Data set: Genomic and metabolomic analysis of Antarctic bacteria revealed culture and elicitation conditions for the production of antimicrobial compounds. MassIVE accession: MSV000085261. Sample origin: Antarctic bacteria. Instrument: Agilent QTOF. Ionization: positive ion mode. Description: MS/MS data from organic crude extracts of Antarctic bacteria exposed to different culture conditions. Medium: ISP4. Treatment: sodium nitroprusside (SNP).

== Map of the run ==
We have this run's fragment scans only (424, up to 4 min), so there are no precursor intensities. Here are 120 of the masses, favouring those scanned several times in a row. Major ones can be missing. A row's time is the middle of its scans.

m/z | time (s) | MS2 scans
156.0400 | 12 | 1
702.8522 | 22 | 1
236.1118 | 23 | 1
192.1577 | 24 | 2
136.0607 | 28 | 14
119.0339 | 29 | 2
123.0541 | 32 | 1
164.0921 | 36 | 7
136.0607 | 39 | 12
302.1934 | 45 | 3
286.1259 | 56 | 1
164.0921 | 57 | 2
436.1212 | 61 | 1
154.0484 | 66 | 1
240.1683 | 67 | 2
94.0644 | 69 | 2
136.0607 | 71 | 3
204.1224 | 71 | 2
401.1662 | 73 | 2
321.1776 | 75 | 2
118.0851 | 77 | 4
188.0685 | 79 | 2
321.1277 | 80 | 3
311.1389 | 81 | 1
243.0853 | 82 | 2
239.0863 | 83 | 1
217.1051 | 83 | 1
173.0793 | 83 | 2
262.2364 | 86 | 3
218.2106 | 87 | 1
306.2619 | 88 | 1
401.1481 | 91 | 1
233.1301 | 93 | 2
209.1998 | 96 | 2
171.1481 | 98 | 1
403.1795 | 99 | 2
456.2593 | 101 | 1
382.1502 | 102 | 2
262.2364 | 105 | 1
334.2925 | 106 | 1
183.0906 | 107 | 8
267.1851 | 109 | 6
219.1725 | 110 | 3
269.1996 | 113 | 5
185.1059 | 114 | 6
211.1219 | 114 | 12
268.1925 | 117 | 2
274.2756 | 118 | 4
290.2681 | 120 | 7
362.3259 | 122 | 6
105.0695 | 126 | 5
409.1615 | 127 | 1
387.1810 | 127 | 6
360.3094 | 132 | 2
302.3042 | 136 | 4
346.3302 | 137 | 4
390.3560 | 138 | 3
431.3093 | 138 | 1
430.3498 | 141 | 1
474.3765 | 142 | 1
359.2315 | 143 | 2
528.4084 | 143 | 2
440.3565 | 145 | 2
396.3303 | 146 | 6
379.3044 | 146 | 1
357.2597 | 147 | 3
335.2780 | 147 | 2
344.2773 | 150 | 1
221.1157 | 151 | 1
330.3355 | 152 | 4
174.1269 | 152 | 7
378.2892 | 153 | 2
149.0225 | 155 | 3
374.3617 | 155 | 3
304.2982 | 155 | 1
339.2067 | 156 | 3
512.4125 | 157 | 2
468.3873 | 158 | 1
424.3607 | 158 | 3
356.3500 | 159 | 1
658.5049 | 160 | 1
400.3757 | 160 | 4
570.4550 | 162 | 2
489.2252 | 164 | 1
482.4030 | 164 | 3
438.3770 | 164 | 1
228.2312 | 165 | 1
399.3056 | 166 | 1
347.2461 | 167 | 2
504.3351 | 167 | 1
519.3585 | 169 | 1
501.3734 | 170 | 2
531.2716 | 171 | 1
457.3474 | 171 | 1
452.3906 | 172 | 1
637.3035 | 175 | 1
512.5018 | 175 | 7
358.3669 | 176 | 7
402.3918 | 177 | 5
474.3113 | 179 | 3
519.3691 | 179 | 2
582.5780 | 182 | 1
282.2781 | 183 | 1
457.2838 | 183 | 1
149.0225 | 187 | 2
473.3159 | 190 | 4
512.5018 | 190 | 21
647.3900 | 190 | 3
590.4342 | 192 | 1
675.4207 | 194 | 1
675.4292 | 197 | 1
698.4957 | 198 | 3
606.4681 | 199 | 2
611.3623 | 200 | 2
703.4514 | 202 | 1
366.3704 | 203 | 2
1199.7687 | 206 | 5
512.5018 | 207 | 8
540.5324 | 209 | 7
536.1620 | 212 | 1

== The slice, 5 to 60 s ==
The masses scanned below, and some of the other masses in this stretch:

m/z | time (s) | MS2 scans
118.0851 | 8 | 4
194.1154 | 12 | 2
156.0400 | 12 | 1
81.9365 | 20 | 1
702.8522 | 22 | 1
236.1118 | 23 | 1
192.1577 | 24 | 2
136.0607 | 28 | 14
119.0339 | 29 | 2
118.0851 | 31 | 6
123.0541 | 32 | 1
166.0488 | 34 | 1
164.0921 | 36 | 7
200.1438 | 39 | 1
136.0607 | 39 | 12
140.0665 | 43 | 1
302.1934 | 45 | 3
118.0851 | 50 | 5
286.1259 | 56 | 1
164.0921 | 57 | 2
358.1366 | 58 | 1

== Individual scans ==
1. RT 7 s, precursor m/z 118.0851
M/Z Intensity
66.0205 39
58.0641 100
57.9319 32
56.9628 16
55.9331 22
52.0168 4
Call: Best ion formula, uncertain: C5H12NO2+. Some main peaks are unassigned, so the spectrum may be mixed.

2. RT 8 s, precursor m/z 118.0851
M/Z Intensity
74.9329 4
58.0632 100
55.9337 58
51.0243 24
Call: Composition C5H12NO2+; not identified further. A better scan would help confirm this. Some main peaks are unassigned, so the spectrum may be mixed.

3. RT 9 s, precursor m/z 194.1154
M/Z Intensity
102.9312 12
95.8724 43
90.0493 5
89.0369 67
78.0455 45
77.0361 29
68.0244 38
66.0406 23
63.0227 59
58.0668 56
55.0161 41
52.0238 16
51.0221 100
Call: Best ion formula, uncertain: C11H16NO2+. (p = 0.51).
Peak formulas, by exact mass: m/z 89.0369 C7H5+; m/z 63.0227 C5H3+; m/z 55.0161 C3H3O+; m/z 51.0221 C4H3+

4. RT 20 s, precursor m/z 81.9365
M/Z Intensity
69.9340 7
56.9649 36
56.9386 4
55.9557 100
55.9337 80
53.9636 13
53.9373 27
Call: Reads as inorganic or metal-containing ion. (p = 0.80)

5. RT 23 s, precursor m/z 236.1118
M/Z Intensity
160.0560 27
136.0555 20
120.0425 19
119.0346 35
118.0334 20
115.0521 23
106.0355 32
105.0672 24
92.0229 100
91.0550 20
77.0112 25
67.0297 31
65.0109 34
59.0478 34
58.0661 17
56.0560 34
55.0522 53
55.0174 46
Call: By mass alone: 67.0297 C3H3N2+, 59.0478 C3H7O+, 58.0661 C3H8N+, 55.0174 C3H3O+. No confident formula. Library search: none.

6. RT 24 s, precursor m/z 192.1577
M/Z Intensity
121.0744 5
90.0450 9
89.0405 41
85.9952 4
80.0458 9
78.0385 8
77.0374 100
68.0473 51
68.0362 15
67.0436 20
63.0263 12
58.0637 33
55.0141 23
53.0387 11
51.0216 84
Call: Ion C9H22NO3+, likely [M+H]+ of C9H21NO3; structure open. (p = 0.72).
Possible structures for C9H21NO3 [M+H]+ (probability): 22% Triisopropanolamine, CC(O)CN(CC(C)O)CC(C)O; 78% not listed
Peak formulas, by exact mass: m/z 77.0374 C6H5+; m/z 58.0637 C3H8N+; m/z 53.0387 C4H5+; m/z 51.0216 C4H3+

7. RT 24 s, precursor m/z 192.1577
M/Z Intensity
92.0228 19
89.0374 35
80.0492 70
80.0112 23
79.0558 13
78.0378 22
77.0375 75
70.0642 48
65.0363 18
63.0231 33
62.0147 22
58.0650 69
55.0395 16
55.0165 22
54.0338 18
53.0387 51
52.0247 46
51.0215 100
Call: Best ion formula, uncertain: C9H22NO3+. A better scan would help confirm this. (p = 0.74).
Possible structures for C9H21NO3 [M+H]+ (probability): 14% Triisopropanolamine, CC(O)CN(CC(C)O)CC(C)O; 86% not listed
Peak formulas, by exact mass: m/z 80.0492 C5H6N+; m/z 77.0375 C6H5+; m/z 70.0642 C4H8N+; m/z 63.0231 C5H3+; m/z 58.0650 C3H8N+; m/z 55.0165 C3H3O+; m/z 54.0338 C3H4N+; m/z 53.0387 C4H5+; m/z 51.0215 C4H3+

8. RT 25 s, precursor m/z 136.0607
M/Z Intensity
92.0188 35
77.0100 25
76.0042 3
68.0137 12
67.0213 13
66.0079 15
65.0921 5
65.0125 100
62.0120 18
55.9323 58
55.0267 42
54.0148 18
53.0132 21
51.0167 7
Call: Composition C5H6N5+; not identified further. A better scan would help confirm this. Some main peaks are unassigned, so the spectrum may be mixed.

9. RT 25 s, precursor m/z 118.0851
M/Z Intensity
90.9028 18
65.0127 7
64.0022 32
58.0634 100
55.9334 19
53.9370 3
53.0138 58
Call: Composition C5H12NO2+; not identified further. Some main peaks are unassigned, so the spectrum may be mixed.

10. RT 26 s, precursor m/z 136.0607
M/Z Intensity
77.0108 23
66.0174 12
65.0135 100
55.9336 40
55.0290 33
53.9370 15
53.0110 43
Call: Composition C5H6N5+; not identified further. A better scan would help confirm this. Some main peaks are unassigned, so the spectrum may be mixed.

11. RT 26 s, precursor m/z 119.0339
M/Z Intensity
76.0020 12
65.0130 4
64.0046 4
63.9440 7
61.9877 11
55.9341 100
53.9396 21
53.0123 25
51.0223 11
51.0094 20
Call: Composition C5H3N4+; not identified further. A better scan would help confirm this. Some main peaks are unassigned, so the spectrum may be mixed.

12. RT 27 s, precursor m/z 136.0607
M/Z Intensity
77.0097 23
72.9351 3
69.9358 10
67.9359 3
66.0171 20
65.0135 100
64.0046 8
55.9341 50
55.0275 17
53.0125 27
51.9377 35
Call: Composition C5H6N5+; not identified further. A better scan would help confirm this. (p = 0.98).
Peak formulas, by exact mass: m/z 65.0135 C3HN2+ (loss of C2H5N3); m/z 55.0275 C2H3N2+ (loss of C3H3N3); m/z 53.0125 C2HN2+ (loss of C3H5N3)

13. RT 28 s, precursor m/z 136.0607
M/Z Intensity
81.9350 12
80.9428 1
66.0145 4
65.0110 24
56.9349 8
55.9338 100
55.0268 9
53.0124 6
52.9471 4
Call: Best ion formula, uncertain: C5H6N5+. Some main peaks are unassigned, so the spectrum may be mixed.

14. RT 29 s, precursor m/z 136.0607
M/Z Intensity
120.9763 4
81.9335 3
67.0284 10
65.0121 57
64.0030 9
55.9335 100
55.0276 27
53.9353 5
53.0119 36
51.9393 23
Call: Best ion formula, uncertain: C5H6N5+. (p = 0.83).
Peak formulas, by exact mass: m/z 67.0284 C3H3N2+ (loss of C2H3N3); m/z 65.0121 C3HN2+ (loss of C2H5N3); m/z 55.0276 C2H3N2+ (loss of C3H3N3); m/z 53.0119 C2HN2+ (loss of C3H5N3)

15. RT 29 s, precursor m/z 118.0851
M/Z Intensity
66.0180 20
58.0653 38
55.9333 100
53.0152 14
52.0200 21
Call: Composition C5H12NO2+; not identified further. A better scan would help confirm this. Some main peaks are unassigned, so the spectrum may be mixed.

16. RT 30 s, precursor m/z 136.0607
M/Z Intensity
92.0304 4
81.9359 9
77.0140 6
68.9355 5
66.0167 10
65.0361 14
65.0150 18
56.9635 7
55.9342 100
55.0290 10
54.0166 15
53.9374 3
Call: Best ion formula, uncertain: C5H6N5+. Some main peaks are unassigned, so the spectrum may be mixed.

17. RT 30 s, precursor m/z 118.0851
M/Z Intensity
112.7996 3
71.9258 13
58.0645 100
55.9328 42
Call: Composition C5H12NO2+; not identified further. (p = 0.97). Class: Carboxylic acids and derivatives.
Peak formulas, by exact mass: m/z 58.0645 C3H8N+ (loss of C2H4O2)

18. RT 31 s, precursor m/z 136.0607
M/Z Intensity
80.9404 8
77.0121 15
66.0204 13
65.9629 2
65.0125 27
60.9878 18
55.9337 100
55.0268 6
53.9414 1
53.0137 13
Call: Best ion formula, uncertain: C5H6N5+. Some main peaks are unassigned, so the spectrum may be mixed.

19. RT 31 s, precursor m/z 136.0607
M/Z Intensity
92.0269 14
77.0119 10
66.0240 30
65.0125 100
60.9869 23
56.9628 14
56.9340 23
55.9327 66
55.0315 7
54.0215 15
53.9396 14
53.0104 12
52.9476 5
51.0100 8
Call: Composition C5H6N5+; not identified further. A better scan would help confirm this. Some main peaks are unassigned, so the spectrum may be mixed.

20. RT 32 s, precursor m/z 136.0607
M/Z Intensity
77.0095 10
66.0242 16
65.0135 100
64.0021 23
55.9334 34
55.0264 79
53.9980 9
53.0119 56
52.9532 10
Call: Composition C5H6N5+; not identified further. A better scan would help confirm this. Some main peaks are unassigned, so the spectrum may be mixed.

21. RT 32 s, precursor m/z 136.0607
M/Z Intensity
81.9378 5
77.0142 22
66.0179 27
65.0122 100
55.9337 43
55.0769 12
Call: Composition C5H6N5+; not identified further. A better scan would help confirm this. (p = 0.98).
Peak formulas, by exact mass: m/z 77.0142 C4HN2+ (loss of CH5N3); m/z 65.0122 C3HN2+ (loss of C2H5N3)

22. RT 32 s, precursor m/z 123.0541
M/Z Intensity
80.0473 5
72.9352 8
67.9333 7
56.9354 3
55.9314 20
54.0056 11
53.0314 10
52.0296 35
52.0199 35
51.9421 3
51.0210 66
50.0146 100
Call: Composition C6H7N2O+; not identified further. A better scan would help confirm this. Some main peaks are unassigned, so the spectrum may be mixed.

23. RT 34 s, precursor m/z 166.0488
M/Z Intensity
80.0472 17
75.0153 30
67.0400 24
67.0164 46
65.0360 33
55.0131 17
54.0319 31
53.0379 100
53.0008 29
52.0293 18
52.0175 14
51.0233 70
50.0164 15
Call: Best ion formula, uncertain: C8H8NO3+. A better scan would help confirm this. (p = 0.74).
Possible structures for C8H7NO3 [M+H]+ (probability): 16% 4-Pyridoxolactone, Cc1ncc2c(c1O)C(=O)OC2; 5% 5-amino-4-hydroxy-3H-2-benzofuran-1-one, Nc1ccc2c(c1O)COC2=O; 79% not listed
Peak formulas, by exact mass: m/z 67.0164 C4H3O+ (loss of C4H5NO2); m/z 53.0379 C4H5+; m/z 53.0008 C3HO+; m/z 52.0175 C3H2N+; m/z 51.0233 C4H3+

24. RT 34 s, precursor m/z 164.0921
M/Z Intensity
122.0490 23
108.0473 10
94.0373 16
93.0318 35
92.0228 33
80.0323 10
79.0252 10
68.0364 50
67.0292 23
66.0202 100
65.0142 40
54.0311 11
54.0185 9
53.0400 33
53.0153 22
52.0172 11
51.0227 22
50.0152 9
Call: [M+H]+ of C7H9N5, probably 6-dimethylaminopurine, CN(C)c1ncnc2nc[nH]c12. (p = 0.84).
Possible structures for C7H9N5 [M+H]+ (probability): 84% 6-dimethylaminopurine, CN(C)c1ncnc2nc[nH]c12; 16% not listed
Peak formulas, by exact mass: m/z 92.0228 C4H2N3+ (loss of C3H8N2); m/z 67.0292 C3H3N2+ (loss of C4H7N3); m/z 65.0142 C3HN2+ (loss of C4H9N3); m/z 53.0400 C4H5+; m/z 52.0172 C3H2N+; m/z 51.0227 C4H3+

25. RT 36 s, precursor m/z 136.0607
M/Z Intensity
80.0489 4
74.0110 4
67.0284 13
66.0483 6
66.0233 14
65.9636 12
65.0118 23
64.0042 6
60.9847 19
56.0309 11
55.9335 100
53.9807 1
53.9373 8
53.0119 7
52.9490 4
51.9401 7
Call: Best ion formula, uncertain: C5H6N5+. Some main peaks are unassigned, so the spectrum may be mixed.

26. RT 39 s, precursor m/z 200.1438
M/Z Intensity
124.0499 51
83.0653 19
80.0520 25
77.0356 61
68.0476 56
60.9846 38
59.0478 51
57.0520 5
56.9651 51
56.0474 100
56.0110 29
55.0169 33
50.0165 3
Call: No confident formula. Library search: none.

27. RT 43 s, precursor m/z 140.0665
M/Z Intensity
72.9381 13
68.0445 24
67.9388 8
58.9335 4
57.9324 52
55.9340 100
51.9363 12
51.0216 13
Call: Reads as inorganic or metal-containing ion. (p = 0.80)

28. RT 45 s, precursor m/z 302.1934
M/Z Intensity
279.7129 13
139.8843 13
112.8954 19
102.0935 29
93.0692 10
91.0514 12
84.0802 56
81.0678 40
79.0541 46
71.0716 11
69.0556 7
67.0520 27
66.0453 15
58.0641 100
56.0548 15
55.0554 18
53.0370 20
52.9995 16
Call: Ion C15H28NO5+, likely [M+H]+ of C15H27NO5; structure open. (p = 0.77).
Possible structures for C15H27NO5 [M+H]+ (probability): 11% CC1(C)CC(OC(=O)CCC(=O)O)CC(C)(C)N1CCO; 4% CC1(C)CC(O)CC(C)(C)N1CCOC(=O)CCC(=O)O; 85% not listed
Peak formulas, by exact mass: m/z 93.0692 C7H9+; m/z 84.0802 C5H10N+; m/z 79.0541 C6H7+; m/z 58.0641 C3H8N+; m/z 55.0554 C4H7+; m/z 53.0370 C4H5+

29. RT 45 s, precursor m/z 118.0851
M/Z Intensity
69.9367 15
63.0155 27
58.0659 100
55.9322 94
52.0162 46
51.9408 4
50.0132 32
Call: Composition C5H12NO2+; not identified further. A better scan would help confirm this. Some main peaks are unassigned, so the spectrum may be mixed.

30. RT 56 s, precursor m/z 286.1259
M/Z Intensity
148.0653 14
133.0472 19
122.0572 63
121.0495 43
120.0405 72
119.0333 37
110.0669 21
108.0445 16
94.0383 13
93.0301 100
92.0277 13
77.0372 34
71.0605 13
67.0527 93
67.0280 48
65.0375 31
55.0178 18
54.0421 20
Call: By mass alone: 71.0605 C3H7N2+, 67.0280 C3H3N2+, 55.0178 C3H3O+. No confident formula. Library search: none.

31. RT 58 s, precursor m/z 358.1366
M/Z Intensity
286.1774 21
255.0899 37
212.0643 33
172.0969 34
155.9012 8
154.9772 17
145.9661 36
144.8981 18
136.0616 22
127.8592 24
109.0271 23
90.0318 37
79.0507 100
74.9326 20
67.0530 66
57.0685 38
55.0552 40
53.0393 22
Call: By mass alone: 57.0685 C4H9+, 55.0552 C4H7+, 53.0393 C4H5+. No confident formula. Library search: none.

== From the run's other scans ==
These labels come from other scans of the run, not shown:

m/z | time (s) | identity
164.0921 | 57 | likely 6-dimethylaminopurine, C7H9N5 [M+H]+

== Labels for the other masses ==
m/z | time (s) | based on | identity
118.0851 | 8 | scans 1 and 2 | tentatively C5H12NO2+ (the spectrum may be mixed)
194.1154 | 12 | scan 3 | tentatively C11H16NO2+
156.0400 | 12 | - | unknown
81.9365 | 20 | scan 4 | probably an inorganic or metal-containing ion
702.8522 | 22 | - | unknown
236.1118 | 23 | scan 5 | unknown
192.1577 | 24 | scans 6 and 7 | probably C9H21NO3 [M+H]+
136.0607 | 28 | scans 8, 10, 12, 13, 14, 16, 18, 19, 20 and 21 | probably C5H6N5+ (the spectrum may be mixed)
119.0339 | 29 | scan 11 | probably C5H3N4+ (the spectrum may be mixed)
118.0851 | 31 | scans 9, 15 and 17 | probably C5H12NO2+ (the spectrum may be mixed)
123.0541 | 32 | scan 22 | probably C6H7N2O+ (the spectrum may be mixed)
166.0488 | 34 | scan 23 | tentatively C8H8NO3+
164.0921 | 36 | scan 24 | likely 6-dimethylaminopurine, C7H9N5 [M+H]+
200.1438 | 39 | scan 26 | unknown
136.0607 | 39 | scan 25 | tentatively C5H6N5+ (the spectrum may be mixed)
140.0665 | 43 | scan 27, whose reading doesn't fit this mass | unknown
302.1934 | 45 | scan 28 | probably C15H27NO5 [M+H]+
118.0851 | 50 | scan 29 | probably C5H12NO2+ (the spectrum may be mixed)
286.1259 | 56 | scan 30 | unknown
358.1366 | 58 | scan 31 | unknown